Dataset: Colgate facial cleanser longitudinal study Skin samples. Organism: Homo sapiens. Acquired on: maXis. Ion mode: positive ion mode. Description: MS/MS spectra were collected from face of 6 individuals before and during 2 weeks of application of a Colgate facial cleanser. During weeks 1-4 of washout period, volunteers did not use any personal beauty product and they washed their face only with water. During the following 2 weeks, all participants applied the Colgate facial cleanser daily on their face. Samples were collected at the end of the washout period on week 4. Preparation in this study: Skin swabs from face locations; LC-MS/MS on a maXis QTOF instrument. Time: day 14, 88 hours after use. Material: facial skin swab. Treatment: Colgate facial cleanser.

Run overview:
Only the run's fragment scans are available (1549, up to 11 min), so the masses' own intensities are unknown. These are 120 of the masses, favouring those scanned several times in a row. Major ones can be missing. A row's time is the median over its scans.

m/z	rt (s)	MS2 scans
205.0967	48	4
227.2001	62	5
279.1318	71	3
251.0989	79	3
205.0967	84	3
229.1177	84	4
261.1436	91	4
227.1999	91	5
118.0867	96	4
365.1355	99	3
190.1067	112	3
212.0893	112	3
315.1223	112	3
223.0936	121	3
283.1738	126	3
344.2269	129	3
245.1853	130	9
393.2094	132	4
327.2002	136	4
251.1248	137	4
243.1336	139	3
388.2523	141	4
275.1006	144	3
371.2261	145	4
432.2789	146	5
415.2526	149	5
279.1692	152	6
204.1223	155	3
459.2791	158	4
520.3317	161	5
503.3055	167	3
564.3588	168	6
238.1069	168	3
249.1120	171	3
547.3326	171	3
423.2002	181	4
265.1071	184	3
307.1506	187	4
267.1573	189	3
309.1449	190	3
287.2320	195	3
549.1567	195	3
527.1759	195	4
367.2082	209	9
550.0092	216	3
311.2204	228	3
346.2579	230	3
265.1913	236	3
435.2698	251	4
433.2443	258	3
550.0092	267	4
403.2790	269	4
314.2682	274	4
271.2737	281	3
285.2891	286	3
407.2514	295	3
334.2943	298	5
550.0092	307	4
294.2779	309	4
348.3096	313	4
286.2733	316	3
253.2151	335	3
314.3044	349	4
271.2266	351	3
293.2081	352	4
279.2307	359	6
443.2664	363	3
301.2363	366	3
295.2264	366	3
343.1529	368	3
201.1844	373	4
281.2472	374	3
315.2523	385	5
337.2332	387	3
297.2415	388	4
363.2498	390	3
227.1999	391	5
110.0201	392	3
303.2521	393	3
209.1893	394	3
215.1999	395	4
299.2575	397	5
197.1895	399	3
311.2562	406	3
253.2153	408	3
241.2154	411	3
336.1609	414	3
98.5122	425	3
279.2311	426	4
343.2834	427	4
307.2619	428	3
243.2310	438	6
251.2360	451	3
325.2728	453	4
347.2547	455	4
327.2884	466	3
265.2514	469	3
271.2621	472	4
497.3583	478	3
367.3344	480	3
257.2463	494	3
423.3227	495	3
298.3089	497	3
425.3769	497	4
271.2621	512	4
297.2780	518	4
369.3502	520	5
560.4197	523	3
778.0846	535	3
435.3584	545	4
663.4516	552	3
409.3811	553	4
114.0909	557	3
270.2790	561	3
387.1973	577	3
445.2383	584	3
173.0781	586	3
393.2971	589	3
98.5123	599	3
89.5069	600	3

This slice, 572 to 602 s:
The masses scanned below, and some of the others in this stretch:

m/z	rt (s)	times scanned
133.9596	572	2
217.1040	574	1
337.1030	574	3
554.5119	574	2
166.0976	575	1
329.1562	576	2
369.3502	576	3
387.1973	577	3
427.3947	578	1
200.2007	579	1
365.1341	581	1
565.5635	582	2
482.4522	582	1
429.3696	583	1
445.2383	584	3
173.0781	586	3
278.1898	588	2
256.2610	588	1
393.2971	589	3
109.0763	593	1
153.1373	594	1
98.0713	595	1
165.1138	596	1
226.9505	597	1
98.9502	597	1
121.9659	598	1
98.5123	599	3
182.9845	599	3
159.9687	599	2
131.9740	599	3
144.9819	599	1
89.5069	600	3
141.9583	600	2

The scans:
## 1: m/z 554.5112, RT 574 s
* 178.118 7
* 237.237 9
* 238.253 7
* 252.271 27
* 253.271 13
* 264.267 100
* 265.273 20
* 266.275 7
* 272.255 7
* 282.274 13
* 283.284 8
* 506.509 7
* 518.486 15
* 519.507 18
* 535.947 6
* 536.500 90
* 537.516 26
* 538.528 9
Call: Likely the lipid Cer 34:1;O3 (C34H67NO4, [M+H]+). Estimated probability 0.75.
Peak formulas, by exact mass:
- 238.253 C16H32N+
- 264.267 C18H34N+
- 272.255 C16H34NO2+
- 536.500 C34H66NO3+ loss of H2O

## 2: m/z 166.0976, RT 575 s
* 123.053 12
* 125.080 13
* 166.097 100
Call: Tentative composition C8H12N3O+. This scan alone may not settle the call.

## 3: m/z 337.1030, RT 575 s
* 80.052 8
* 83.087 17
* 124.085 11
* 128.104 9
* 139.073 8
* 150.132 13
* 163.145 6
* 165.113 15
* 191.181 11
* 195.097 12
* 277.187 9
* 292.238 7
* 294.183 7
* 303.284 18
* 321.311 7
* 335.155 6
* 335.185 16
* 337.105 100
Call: Tentative composition C18H18NaO5+. This scan alone may not settle the call.

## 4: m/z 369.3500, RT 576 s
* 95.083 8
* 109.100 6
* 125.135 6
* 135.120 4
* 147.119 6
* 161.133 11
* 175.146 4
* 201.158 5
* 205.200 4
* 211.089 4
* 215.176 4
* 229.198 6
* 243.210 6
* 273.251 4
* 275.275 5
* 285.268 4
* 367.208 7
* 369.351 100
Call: Tentatively Cholesterol, CC(C)CCCC(C)C1CCC2C3CC=C4CC(O)CCC4(C)C3CCC12C or a related isomer (C27H46O, [M+H-H2O]+).

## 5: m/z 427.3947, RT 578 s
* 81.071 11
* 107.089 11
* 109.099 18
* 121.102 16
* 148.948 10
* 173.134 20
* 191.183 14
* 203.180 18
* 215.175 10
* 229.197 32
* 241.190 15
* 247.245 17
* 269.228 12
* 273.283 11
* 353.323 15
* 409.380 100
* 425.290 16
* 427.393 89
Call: The ion is C30H51O+. This scan alone may not settle the call.

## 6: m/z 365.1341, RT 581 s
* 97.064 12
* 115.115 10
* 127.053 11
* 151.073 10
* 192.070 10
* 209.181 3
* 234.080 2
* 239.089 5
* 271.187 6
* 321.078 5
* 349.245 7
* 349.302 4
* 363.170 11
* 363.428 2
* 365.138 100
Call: Tentative composition C20H22NaO5+. This ion alone may not settle the call.

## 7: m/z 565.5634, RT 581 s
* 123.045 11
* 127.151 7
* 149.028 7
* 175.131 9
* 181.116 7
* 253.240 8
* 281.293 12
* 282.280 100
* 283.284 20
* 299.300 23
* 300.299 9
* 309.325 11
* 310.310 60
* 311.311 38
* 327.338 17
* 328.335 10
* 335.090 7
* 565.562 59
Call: [M+H]+ of C36H72N2O2; probably N-[2-(hexadecanoylamino)ethyl]octadecanamide, CCCCCCCCCCCCCCCCCC(=O)NCCNC(=O)CCCCCCCCCCCCCCC or a near isomer. Estimated probability 0.74. Likely class: Fatty Acyls.
Peak formulas, by exact mass:
- 123.045 C7H7O2+
- 281.293 C18H37N2+
- 282.280 C18H36NO+
- 309.325 C20H41N2+
- 310.310 C20H40NO+
- 327.338 C20H43N2O+
- 565.562 precursor

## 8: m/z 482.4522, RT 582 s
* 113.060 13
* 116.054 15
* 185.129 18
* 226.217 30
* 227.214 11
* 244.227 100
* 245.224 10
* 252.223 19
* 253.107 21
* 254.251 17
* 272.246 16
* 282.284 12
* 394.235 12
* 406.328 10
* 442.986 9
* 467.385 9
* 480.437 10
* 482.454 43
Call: Ion C30H60NO3+, likely [M+H]+ of C30H59NO3; structure open. Estimated probability 0.88. Likely class: Fatty Acyls. This scan alone may not settle the call.
Peak formulas, by exact mass:
- 113.060 C6H9O2+
- 226.217 C14H28NO+
- 244.227 C14H30NO2+
- 245.224 C18H29+
- 482.454 precursor

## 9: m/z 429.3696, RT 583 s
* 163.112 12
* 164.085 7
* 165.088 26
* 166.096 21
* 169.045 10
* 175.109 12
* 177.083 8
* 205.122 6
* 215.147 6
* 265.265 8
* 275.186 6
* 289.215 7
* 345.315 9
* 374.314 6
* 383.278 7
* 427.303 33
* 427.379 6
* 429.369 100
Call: The ion is C29H49O2+. This scan alone may not settle the call.

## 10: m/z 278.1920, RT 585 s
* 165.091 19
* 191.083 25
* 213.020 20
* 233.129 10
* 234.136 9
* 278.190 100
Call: Tentative composition C20H24N+. This scan alone may not settle the call.

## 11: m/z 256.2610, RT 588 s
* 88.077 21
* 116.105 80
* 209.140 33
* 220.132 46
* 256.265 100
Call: Tentative composition C16H34NO+. This scan alone may not settle the call. Some main peaks are unassigned, so the spectrum may be mixed.

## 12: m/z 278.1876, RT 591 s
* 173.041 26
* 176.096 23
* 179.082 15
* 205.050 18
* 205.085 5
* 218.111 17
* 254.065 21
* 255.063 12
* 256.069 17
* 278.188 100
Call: Tentative composition C20H24N+. This scan alone may not settle the call.

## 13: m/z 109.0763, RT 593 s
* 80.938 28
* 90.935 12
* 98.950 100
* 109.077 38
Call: Tentative composition C6H9N2+. This scan alone may not settle the call. Some main peaks are unassigned, so the spectrum may be mixed.

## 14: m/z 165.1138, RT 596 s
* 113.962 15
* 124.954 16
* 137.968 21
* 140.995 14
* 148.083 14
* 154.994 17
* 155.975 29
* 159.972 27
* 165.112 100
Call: Tentative composition C8H13N4+. This scan alone may not settle the call.

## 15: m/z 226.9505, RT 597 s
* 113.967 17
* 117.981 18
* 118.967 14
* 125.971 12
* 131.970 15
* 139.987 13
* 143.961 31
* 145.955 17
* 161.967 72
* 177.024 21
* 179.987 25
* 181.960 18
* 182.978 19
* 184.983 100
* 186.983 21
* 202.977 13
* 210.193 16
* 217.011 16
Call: Likely salt cluster ion. This scan alone may not settle the call. Estimated probability 0.78.

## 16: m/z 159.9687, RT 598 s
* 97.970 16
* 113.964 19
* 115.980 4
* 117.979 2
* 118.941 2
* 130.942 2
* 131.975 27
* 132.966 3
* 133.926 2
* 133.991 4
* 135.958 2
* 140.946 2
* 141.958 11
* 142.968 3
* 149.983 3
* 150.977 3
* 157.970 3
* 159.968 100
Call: Likely inorganic or metal-containing ion. Estimated probability 0.80.

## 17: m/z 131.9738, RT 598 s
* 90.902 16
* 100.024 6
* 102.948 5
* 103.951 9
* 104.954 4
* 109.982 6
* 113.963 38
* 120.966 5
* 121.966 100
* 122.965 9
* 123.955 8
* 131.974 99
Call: Likely inorganic or metal-containing ion. Estimated probability 0.80.

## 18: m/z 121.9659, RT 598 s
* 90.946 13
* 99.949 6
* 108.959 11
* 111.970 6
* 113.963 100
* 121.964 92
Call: Likely inorganic or metal-containing ion. Estimated probability 0.80.

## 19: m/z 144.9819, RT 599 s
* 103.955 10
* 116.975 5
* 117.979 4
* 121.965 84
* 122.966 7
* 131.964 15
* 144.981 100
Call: Likely inorganic or metal-containing ion. Estimated probability 0.80.

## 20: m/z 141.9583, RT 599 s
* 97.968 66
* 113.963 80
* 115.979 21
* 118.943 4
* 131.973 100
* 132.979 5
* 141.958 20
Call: Likely inorganic or metal-containing ion. Estimated probability 0.80.

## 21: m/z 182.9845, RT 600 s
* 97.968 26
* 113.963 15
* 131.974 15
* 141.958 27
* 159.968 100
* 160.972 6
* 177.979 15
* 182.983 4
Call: Likely inorganic or metal-containing ion. Estimated probability 0.80.

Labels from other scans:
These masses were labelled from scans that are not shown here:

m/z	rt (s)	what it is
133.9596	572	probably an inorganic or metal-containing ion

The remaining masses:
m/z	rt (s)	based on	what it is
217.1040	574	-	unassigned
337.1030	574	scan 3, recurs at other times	tentatively C18H18NaO5+ (perhaps background, or a peak's tail)
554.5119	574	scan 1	likely Cer 34:1;O3, C34H67NO4 [M+H]+
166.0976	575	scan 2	tentatively C8H12N3O+
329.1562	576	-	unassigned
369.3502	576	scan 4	tentatively Cholesterol or an isomer, C27H46O [M+H-H2O]+
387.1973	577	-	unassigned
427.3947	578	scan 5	probably C30H51O+
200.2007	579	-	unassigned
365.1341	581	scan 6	tentatively C20H22NaO5+
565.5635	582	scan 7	likely N-[2-(hexadecanoylamino)ethyl]octadecanamide or an isomer, C36H72N2O2 [M+H]+, usually a lab contaminant
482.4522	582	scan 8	probably C30H59NO3 [M+H]+
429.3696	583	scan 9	probably C29H49O2+
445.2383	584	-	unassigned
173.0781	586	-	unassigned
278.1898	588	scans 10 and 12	tentatively C20H24N+
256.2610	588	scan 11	tentatively C16H34NO+ (the spectrum may be mixed)
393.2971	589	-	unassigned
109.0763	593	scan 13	tentatively C6H9N2+ (the spectrum may be mixed)
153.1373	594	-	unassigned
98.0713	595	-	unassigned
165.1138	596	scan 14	tentatively C8H13N4+
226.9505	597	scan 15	probably a salt cluster ion
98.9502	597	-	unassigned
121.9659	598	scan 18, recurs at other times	probably an inorganic or metal-containing ion (perhaps background, or a peak's tail)
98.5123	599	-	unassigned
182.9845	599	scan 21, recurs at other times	probably an inorganic or metal-containing ion (perhaps background, or a peak's tail)
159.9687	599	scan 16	probably an inorganic or metal-containing ion
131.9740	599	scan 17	probably an inorganic or metal-containing ion
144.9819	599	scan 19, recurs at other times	probably an inorganic or metal-containing ion (perhaps background, or a peak's tail)
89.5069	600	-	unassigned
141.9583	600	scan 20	probably an inorganic or metal-containing ion